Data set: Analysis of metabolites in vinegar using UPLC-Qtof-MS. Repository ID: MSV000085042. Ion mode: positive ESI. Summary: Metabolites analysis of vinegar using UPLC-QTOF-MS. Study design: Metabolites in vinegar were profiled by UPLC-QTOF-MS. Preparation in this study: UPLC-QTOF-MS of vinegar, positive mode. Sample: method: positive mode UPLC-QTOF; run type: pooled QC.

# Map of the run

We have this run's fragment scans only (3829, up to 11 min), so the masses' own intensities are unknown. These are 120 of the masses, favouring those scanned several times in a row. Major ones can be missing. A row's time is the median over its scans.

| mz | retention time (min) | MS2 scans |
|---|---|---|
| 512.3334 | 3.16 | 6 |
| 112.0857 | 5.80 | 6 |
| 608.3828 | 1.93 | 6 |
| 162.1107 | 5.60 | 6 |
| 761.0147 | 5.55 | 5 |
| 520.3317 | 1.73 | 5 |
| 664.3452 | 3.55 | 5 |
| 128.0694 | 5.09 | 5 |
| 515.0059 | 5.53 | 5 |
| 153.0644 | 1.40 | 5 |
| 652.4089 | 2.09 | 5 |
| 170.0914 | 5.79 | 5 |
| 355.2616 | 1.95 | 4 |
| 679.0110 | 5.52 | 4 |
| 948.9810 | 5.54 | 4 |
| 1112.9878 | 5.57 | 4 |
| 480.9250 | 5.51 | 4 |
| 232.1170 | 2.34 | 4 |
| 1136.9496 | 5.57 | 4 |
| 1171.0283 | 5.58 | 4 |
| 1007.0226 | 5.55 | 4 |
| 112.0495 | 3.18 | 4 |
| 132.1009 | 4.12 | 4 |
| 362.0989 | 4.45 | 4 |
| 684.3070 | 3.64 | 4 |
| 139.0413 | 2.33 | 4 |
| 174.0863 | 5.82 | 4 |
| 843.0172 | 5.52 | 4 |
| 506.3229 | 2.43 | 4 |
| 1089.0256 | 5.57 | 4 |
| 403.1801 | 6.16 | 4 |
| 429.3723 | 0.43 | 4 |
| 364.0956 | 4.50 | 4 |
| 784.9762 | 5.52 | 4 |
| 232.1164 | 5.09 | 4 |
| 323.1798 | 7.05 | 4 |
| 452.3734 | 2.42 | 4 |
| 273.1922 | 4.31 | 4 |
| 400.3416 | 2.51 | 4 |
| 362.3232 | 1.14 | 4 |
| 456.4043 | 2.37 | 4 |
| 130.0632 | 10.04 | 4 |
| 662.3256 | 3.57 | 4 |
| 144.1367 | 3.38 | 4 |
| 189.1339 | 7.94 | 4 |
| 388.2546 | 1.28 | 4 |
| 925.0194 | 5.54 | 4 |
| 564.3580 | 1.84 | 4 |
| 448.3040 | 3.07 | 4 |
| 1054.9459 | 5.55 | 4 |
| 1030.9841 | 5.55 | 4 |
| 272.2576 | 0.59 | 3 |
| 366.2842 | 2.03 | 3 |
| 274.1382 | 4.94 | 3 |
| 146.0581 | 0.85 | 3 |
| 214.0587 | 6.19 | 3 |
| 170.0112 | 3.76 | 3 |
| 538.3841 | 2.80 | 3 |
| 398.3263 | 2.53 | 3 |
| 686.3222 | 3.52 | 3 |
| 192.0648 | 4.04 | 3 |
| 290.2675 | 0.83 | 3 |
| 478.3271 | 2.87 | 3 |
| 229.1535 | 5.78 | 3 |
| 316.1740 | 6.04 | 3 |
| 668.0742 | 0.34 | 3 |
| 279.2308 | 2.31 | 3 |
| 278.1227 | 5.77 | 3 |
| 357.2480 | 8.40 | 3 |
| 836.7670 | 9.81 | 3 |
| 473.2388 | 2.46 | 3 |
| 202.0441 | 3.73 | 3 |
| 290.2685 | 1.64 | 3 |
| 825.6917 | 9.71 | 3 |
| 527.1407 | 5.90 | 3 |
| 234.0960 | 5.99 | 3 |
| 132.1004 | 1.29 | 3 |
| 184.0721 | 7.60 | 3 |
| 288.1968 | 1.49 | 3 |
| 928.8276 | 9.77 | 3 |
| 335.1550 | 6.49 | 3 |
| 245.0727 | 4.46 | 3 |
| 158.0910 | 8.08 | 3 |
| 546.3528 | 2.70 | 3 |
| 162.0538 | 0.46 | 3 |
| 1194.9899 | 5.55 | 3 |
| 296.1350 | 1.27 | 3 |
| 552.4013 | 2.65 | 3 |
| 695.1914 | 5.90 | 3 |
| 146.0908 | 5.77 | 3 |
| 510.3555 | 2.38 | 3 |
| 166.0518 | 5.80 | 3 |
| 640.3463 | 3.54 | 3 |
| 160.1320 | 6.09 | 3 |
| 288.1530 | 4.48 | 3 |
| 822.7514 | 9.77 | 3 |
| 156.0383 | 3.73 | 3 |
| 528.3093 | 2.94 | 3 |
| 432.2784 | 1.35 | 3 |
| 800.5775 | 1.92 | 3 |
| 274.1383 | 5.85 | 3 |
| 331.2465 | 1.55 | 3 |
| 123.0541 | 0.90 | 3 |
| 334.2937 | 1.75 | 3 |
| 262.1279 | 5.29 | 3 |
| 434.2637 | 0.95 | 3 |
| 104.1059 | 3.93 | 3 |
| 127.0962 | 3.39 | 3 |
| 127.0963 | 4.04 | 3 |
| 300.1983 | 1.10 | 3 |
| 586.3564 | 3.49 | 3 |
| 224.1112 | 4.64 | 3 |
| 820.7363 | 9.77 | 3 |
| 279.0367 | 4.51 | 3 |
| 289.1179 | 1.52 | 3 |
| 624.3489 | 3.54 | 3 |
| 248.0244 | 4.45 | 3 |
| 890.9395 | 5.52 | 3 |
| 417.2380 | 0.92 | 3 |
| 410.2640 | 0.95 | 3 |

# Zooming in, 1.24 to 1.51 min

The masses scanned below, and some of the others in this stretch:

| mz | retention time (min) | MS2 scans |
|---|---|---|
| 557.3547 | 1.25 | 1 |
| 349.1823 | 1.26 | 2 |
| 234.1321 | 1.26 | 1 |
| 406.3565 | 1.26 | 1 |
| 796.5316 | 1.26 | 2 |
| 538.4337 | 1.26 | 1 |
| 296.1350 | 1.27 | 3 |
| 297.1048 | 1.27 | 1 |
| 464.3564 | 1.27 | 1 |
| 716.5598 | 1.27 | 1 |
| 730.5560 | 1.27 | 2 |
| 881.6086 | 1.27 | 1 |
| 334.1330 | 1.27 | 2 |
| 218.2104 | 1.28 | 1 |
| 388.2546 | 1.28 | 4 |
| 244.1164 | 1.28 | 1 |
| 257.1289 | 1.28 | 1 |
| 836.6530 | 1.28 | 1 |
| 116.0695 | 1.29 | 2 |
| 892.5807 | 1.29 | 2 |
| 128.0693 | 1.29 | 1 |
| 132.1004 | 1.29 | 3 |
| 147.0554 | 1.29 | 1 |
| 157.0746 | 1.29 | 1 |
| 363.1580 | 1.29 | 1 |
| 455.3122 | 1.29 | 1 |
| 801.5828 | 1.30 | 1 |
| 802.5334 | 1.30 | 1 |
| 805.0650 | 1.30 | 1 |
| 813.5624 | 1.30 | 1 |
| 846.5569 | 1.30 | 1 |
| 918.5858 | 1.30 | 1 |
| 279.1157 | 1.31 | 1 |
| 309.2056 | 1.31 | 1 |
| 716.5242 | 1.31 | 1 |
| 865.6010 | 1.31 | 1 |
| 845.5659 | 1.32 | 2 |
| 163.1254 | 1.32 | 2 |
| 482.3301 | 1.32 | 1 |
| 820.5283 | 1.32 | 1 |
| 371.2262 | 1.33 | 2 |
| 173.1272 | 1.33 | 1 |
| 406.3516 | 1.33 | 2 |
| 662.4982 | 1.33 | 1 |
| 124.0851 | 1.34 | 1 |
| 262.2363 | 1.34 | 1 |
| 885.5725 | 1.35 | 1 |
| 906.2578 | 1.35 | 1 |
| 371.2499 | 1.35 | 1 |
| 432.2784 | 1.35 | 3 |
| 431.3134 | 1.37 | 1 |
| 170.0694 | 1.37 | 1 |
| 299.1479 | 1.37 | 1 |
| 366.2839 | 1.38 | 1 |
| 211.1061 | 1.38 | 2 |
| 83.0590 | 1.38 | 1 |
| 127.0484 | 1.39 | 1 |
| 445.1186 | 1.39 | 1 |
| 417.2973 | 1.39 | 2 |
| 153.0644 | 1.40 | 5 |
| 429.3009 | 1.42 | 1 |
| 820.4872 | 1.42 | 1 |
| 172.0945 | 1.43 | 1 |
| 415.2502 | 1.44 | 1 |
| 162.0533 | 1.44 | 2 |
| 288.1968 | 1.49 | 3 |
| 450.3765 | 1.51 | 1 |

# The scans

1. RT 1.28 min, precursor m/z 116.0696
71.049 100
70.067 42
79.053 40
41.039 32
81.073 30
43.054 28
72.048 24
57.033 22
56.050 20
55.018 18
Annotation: C5H10NO2+; most likely C5H9NO2 as [M+H]+. No structure assigned. Estimated probability 0.83.
Annotated peaks:
71.049 C4H7O+
57.033 C3H5O+
56.050 C3H6N+
55.018 C3H3O+
43.054 C3H7+
41.039 C3H5+

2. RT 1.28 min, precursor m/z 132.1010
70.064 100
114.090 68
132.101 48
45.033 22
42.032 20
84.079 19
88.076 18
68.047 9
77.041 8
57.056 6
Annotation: Level 3: C6H13NO2 | [M+H]+ | 4-(2-Hydroxyethyl)morpholine or isomer | OCCN1CCOCC1.
Annotated peaks:
132.101 precursor
114.090 C6H12NO+
88.076 C4H10NO+
84.079 C5H10N+
70.064 C4H8N+
68.047 C4H6N+
45.033 C2H5O+
42.032 C2H4N+

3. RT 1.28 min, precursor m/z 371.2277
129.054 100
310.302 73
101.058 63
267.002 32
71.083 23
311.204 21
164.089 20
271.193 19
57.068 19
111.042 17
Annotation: Best ion formula, uncertain: C16H35O9+. This ion alone may not settle the call. Estimated probability 0.88.
Annotated peaks:
311.204 C14H31O7+
129.054 C6H9O3+
111.042 C6H7O2+
101.058 C5H9O2+
57.068 C4H9+

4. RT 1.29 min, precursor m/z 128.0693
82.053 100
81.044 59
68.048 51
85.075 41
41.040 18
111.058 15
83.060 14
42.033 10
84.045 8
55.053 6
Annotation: Best ion formula, uncertain: C6H10NO2+. This spectrum alone may not be enough to confirm it. Some main peaks are unassigned, so the spectrum may be mixed.

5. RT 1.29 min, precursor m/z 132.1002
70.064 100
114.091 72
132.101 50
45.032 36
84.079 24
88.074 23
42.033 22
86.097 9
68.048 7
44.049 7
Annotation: Formula C6H13NO2, ion [M+H]+. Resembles 4-(2-Hydroxyethyl)morpholine (OCCN1CCOCC1) but not peak for peak; possibly an isomer.
Annotated peaks:
132.101 precursor
114.091 C6H12NO+
88.074 C4H10NO+
86.097 C5H12N+
84.079 C5H10N+
70.064 C4H8N+
68.048 C4H6N+
45.032 C2H5O+
44.049 C2H6N+
42.033 C2H4N+

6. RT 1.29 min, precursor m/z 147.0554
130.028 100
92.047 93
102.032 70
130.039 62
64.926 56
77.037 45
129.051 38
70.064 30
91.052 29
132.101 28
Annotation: Precursor loses NH3 to 130.028. Tentative formulas, best first: C8H7N2O+, score 0.97. Under C8H7N2O+: assigned ions: 102.032 C7H4N+, 92.047 C6H6N+, 77.037 C6H5+. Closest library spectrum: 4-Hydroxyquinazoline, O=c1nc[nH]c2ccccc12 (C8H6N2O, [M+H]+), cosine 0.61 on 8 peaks; too weak to name it.

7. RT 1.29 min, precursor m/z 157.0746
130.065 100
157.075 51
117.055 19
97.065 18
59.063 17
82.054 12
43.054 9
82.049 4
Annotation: C10H9N2+; most likely C10H8N2 as [M+H]+. No structure assigned. Estimated probability 0.82.
Annotated peaks:
157.075 precursor
130.065 C9H8N+
Chance of each structure for C10H8N2 [M+H]+:
Indole-3-acetonitrile, N#CCc1c[nH]c2ccccc12 47%
4,4'-Bipyridine, c1cc(-c2ccncc2)ccn1 6%
3-(isocyanomethyl)-1H-indole, [C-]#[N+]Cc1c[nH]c2ccccc12 5%
none of these 42%

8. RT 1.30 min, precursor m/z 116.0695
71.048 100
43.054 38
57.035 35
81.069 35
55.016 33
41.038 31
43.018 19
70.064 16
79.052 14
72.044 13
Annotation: C5H10NO2+; most likely C5H9NO2 as [M+H]+. No structure assigned. Estimated probability 0.82.
Annotated peaks:
72.044 C3H6NO+
71.048 C4H7O+
70.064 C4H8N+
57.035 C3H5O+
55.016 C3H3O+
43.054 C3H7+
43.018 C2H3O+
41.038 C3H5+

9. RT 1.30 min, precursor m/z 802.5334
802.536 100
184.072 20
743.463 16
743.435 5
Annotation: C46H77NO8P+; most likely C46H76NO8P as [M+H]+. No structure assigned. Estimated probability 0.81.
Annotated peaks:
802.536 precursor
743.463 C43H68O8P+
184.072 C5H15NO4P+

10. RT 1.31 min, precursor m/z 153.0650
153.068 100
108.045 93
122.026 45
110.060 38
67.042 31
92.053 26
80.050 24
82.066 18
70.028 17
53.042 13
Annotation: Precursor loses HNCO to 110.060, CH3NO to 108.045. Fragments with one fitting formula: 82.066 C5H8N+, 80.050 C5H6N+, 70.028 C3H4NO+.

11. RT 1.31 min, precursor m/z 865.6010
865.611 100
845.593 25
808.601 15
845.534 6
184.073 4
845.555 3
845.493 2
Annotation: Best ion formula, uncertain: C48H86N2O9P+.

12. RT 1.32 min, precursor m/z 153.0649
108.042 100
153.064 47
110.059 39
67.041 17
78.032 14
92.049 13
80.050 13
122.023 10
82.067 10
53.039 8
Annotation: Neutral formula C7H8N2O2 ([M+H]+); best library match N1-Methyl-2-pyridone-5-carboxamide, SMILES Cn1cc(C(=N)O)ccc1=O.
Annotated peaks:
153.064 precursor
122.023 C6H4NO2+
110.059 C6H8NO+
108.042 C6H6NO+
92.049 C6H6N+
82.067 C5H8N+
80.050 C5H6N+
78.032 C5H4N+
53.039 C4H5+

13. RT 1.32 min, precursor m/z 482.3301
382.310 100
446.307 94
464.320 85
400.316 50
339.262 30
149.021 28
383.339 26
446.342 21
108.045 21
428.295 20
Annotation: Precursor loses H2O to 464.320, 2 H2O to 446.307, 3 H2O to 428.295.

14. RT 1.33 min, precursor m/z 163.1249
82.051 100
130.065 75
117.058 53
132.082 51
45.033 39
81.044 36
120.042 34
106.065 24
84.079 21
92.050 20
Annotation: Precursor loses CH5N to 132.082.

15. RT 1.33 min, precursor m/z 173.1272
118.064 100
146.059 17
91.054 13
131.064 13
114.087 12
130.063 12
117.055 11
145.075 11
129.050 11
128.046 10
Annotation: Best ion formula, uncertain: C8H17N2O2+. This ion alone may not settle the call. Some main peaks are unassigned, so the spectrum may be mixed.

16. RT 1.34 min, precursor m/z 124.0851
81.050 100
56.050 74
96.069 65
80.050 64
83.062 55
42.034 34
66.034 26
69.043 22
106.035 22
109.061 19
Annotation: Best ion formula, uncertain: C6H10N3+. This ion alone may not settle the call. Estimated probability 0.83.
Annotated peaks:
80.050 C5H6N+
69.043 C3H5N2+
66.034 C4H4N+
56.050 C3H6N+
42.034 C2H4N+

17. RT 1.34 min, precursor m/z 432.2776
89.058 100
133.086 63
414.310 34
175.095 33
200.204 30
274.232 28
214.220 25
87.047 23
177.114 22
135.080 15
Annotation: The ion is C18H42NO10+. Estimated probability 0.97. Class: Organooxygen compounds. This scan alone may not settle the call.
Annotated peaks:
175.095 C8H15O4+
135.080 C9H11O+
133.086 C6H13O3+
89.058 C4H9O2+

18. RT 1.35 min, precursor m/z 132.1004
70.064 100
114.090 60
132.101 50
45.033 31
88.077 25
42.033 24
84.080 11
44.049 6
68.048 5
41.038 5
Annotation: Level 3: C6H13NO2 | [M+H]+ | 4-(2-Hydroxyethyl)morpholine or isomer | OCCN1CCOCC1.
Annotated peaks:
132.101 precursor
114.090 C6H12NO+
88.077 C4H10NO+
84.080 C5H10N+
70.064 C4H8N+
68.048 C4H6N+
45.033 C2H5O+
44.049 C2H6N+
42.033 C2H4N+
41.038 C3H5+

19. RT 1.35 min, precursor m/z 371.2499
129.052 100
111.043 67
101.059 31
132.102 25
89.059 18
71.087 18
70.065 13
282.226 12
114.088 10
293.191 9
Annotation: Fragments with one fitting formula: 89.059 C4H9O2+, 71.087 C5H11+, 70.065 C4H8N+.

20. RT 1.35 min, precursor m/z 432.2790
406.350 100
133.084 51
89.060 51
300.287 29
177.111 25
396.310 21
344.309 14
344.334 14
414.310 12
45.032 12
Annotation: The ion is C18H42NO10+. This scan alone may not settle the call.

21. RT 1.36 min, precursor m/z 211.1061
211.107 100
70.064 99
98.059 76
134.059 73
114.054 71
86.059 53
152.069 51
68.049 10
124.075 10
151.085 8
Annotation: C10H15N2O3+; most likely C10H14N2O3 as [M+H]+. No structure assigned. Estimated probability 0.80. Class: Carboxylic acids and derivatives.
Annotated peaks:
211.107 precursor
152.069 C8H10NO2+
151.085 C8H11N2O+
134.059 C8H8NO+
124.075 C7H10NO+
114.054 C5H8NO2+
98.059 C5H8NO+
86.059 C4H8NO+
70.064 C4H8N+
68.049 C4H6N+
Chance of each structure for C10H14N2O3 [M+H]+:
Cyclic-Pro-hyp, O=C1C2CC(O)CN2C(=O)C2CCCN12 39%
none of these 61%

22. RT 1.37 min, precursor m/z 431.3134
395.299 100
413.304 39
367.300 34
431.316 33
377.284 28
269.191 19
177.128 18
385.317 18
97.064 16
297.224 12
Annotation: [M+H]+ of C27H42O4, probably CC(CCCC(C)C1CCC2C3C(O)CC4=CC(=O)CCC4(C)C3CCC12C)C(=O)O. Estimated probability 0.83. Class: Steroids and steroid derivatives.
Annotated peaks:
431.316 precursor
413.304 C27H41O3+
377.284 C27H37O+
367.300 C26H39O+
269.191 C19H25O+
177.128 C12H17O+
97.064 C6H9O+
Chance of each structure for C27H42O4 [M+H]+:
CC(CCCC(C)C1CCC2C3C(O)CC4=CC(=O)CCC4(C)C3CCC12C)C(=O)O 83%
CC(CCCC(C)C1C(O)CC2C3CC=C4CC(=O)CCC4(C)C3CCC21C)C(=O)O 3%
none of these 14%

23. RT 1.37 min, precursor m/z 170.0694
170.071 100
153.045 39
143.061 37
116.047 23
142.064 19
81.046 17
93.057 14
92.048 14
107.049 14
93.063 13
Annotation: C10H8N3+ fits the precursor's mass; [M+H]+ of C10H7N3. Structure not assigned.
Annotated peaks:
170.071 precursor
143.061 C9H7N2+
116.047 C8H6N+
92.048 C6H6N+
81.046 C4H5N2+

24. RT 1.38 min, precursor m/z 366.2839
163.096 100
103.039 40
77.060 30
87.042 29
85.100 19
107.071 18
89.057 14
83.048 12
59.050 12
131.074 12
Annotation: C18H40NO6+; most likely C18H36O6 as [M+NH4]+. No structure assigned. Estimated probability 0.93. Class: Carboxylic acids and derivatives.
Annotated peaks:
163.096 C7H15O4+
107.071 C4H11O3+
103.039 C4H7O3+
85.100 C6H13+
83.048 C5H7O+
77.060 C3H9O2+
59.050 C3H7O+
Chance of each structure for C18H36O6 [M+NH4]+:
2-[2-[2-(2-decoxyethoxy)ethoxy]ethoxy]acetic acid, CCCCCCCCCCOCCOCCOCCOCC(=O)O 44%
none of these 56%

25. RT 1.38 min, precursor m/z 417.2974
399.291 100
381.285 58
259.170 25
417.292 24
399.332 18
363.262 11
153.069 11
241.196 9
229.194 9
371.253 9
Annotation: Best ion formula, uncertain: C26H41O4+. Estimated probability 0.79.
Annotated peaks:
399.291 C26H39O3+
371.253 C24H35O3+
259.170 C17H23O2+
241.196 C18H25+
229.194 C17H25+
153.069 C12H9+
Chance of each structure for C26H40O4 [M+H]+:
CC=C1C(=O)C2C(CCC3(C)C(C(C)CCC(=O)O)CCC23)C2(C)CCC(O)CC12 15%
none of these 85%

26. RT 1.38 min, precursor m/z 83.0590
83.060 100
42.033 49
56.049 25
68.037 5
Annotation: The ion is C4H7N2+. May be an in-source fragment. Estimated probability 0.99.
Annotated peaks:
83.060 precursor
56.049 C3H6N+
42.033 C2H4N+

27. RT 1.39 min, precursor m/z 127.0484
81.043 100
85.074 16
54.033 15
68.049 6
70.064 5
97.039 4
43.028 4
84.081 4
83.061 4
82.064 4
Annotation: C5H7N2O2+; most likely C5H6N2O2 as [M+H]+. No structure assigned. Estimated probability 0.96. Class: Azoles.
Annotated peaks:
97.039 C4H5N2O+
83.061 C4H7N2+
81.043 C4H5N2+
68.049 C4H6N+
54.033 C3H4N+
Chance of each structure for C5H6N2O2 [M+H]+:
4-imidazoleacetic acid, O=C(O)Cc1cnc[nH]1 49%
none of these 51%

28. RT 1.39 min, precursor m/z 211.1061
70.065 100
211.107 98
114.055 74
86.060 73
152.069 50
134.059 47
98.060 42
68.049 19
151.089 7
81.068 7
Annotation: C10H15N2O3+; most likely C10H14N2O3 as [M+H]+. No structure assigned. Estimated probability 0.82. Class: Carboxylic acids and derivatives.
Annotated peaks:
211.107 precursor
152.069 C8H10NO2+
134.059 C8H8NO+
114.055 C5H8NO2+
98.060 C5H8NO+
86.060 C4H8NO+
81.068 C6H9+
70.065 C4H8N+
68.049 C4H6N+
Chance of each structure for C10H14N2O3 [M+H]+:
Cyclic-Pro-hyp, O=C1C2CC(O)CN2C(=O)C2CCCN12 45%
none of these 55%

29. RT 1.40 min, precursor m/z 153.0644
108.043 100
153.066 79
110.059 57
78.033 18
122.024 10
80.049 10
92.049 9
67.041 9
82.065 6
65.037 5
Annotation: N1-Methyl-2-pyridone-5-carboxamide, C7H8N2O2, [M+H]+, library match (level 2). SMILES Cn1cc(C(=N)O)ccc1=O. Class: Pyridines and derivatives.
Annotated peaks:
153.066 precursor
122.024 C6H4NO2+
110.059 C6H8NO+
108.043 C6H6NO+
92.049 C6H6N+
82.065 C5H8N+
80.049 C5H6N+
78.033 C5H4N+
65.037 C5H5+

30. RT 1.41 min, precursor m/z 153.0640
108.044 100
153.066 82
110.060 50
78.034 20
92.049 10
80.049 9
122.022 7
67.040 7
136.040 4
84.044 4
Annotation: [M+H]+, C7H8N2O2, Cn1cc(C(=N)O)ccc1=O, N1-Methyl-2-pyridone-5-carboxamide [level 2].
Annotated peaks:
153.066 precursor
136.040 C7H6NO2+
122.022 C6H4NO2+
110.060 C6H8NO+
108.044 C6H6NO+
92.049 C6H6N+
84.044 C4H6NO+
80.049 C5H6N+
78.034 C5H4N+

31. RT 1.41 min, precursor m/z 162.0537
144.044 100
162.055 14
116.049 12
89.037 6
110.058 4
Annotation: C9H8NO2+; most likely C9H7NO2 as [M+H]+. No structure assigned. Estimated probability 0.97.
Annotated peaks:
162.055 precursor
144.044 C9H6NO+
116.049 C8H6N+
89.037 C7H5+
Chance of each structure for C9H7NO2 [M+H]+:
2,4-Quinolinediol, Oc1cc(O)c2ccccc2n1 21%
2,8-Quinolinediol, O=c1ccc2cccc(O)c2[nH]1 6%
quinoline-2,6-diol, Oc1ccc2nc(O)ccc2c1 4%
7-hydroxy-1H-quinolin-2-one, O=c1ccc2ccc(O)cc2[nH]1 4%
none of these 65%

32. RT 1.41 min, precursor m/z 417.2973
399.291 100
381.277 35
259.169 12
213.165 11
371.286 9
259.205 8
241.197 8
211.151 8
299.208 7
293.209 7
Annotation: Best ion formula, uncertain: C26H41O4+. Estimated probability 0.57.
Annotated peaks:
399.291 C26H39O3+
381.277 C26H37O2+
293.209 C18H29O3+
259.205 C18H27O+
259.169 C17H23O2+
241.197 C18H25+
213.165 C16H21+

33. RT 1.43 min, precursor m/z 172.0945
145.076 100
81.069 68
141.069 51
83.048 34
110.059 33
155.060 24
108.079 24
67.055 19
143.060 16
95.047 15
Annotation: Precursor loses CH2O2 + H2O to 108.079.

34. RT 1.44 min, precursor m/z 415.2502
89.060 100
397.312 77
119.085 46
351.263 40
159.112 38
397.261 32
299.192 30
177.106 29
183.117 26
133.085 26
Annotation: The ion is C18H39O10+. This ion alone may not settle the call.

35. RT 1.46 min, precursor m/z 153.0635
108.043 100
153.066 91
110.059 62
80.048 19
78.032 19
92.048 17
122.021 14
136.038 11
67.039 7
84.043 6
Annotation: N1-Methyl-2-pyridone-5-carboxamide, Cn1cc(C(N)=O)ccc1=O; C7H8N2O2, [M+H]+. No standard was run. Estimated probability 0.99.
Annotated peaks:
153.066 precursor
136.038 C7H6NO2+
122.021 C6H4NO2+
110.059 C6H8NO+
108.043 C6H6NO+
92.048 C6H6N+
84.043 C4H6NO+
80.048 C5H6N+
78.032 C5H4N+
Chance of each structure for C7H8N2O2 [M+H]+:
N1-Methyl-2-pyridone-5-carboxamide, Cn1cc(C(N)=O)ccc1=O 99%
none of these 1%

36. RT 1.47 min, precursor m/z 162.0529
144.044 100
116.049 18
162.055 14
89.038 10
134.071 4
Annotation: C9H8NO2+; most likely C9H7NO2 as [M+H]+. No structure assigned. Estimated probability 0.99.
Annotated peaks:
162.055 precursor
144.044 C9H6NO+
116.049 C8H6N+
89.038 C7H5+
Chance of each structure for C9H7NO2 [M+H]+:
2,4-Quinolinediol, Oc1cc(O)c2ccccc2n1 21%
2,8-Quinolinediol, O=c1ccc2cccc(O)c2[nH]1 6%
quinoline-2,6-diol, Oc1ccc2nc(O)ccc2c1 4%
7-hydroxy-1H-quinolin-2-one, O=c1ccc2ccc(O)cc2[nH]1 4%
none of these 65%

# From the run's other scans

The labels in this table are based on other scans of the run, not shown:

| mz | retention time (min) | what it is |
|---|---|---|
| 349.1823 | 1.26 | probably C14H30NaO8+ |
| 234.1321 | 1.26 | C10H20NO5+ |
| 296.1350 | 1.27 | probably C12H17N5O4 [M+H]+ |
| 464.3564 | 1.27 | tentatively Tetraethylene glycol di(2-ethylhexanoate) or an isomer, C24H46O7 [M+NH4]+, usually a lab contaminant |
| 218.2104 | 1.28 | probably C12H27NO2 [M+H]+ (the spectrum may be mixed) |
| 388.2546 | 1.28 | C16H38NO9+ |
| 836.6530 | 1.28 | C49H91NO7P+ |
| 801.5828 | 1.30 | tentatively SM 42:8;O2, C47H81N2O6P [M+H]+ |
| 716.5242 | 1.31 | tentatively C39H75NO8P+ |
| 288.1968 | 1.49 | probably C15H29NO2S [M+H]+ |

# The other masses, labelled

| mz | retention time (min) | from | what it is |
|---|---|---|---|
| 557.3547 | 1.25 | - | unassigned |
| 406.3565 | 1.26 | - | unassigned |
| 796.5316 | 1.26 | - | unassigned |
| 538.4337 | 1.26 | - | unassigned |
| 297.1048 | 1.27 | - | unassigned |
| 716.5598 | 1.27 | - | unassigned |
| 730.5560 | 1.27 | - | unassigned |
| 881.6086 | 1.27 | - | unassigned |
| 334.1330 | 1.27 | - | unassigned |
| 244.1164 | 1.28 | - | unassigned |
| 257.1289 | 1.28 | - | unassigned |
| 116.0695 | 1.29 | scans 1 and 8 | probably C5H9NO2 [M+H]+ |
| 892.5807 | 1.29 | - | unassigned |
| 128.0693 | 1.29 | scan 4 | tentatively C6H10NO2+ (the spectrum may be mixed) |
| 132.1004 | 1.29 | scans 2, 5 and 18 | tentatively 4-(2-Hydroxyethyl)morpholine or an isomer, C6H13NO2 [M+H]+, usually a lab contaminant |
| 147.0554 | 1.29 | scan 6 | unassigned |
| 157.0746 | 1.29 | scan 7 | probably C10H8N2 [M+H]+ |
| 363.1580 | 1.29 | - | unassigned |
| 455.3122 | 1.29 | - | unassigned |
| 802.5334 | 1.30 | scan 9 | probably C46H76NO8P [M+H]+ |
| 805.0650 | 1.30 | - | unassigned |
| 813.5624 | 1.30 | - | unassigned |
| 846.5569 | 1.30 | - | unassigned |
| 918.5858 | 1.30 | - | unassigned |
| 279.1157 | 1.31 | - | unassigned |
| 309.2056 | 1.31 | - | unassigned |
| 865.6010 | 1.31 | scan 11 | tentatively C48H86N2O9P+ |
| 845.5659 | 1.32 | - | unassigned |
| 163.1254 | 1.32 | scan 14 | unassigned |
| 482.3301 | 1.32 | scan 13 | unassigned |
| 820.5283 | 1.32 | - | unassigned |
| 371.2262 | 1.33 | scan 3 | tentatively C16H35O9+ |
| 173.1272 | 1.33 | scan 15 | tentatively C8H17N2O2+ (the spectrum may be mixed) |
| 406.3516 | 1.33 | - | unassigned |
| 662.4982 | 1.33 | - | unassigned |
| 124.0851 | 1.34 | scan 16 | tentatively C6H10N3+ |
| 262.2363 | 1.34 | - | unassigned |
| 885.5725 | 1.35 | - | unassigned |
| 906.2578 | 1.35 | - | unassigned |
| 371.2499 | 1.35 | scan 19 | unassigned |
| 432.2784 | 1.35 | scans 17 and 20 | probably C18H42NO10+ |
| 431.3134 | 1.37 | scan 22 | likely CC(CCCC(C)C1CCC2C3C(O)CC4=CC(=O)CCC4(C)C3CCC12C)C(=O)O, C27H42O4 [M+H]+ |
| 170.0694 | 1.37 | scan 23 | probably C10H7N3 [M+H]+ |
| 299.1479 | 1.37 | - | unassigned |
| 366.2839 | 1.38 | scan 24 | probably C18H36O6 [M+NH4]+ |
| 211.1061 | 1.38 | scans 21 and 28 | probably C10H14N2O3 [M+H]+ |
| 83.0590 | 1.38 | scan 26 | C4H7N2+ |
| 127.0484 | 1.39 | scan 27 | probably C5H6N2O2 [M+H]+ |
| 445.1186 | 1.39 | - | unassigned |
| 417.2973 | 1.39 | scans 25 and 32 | tentatively C26H41O4+ |
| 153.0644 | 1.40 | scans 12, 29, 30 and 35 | putatively N1-Methyl-2-pyridone-5-carboxamide, C7H8N2O2 [M+H]+ |
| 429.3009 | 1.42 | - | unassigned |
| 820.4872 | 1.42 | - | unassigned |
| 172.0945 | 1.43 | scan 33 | unassigned |
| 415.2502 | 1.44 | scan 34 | probably C18H39O10+ |
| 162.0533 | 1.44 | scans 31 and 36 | probably C9H7NO2 [M+H]+ |
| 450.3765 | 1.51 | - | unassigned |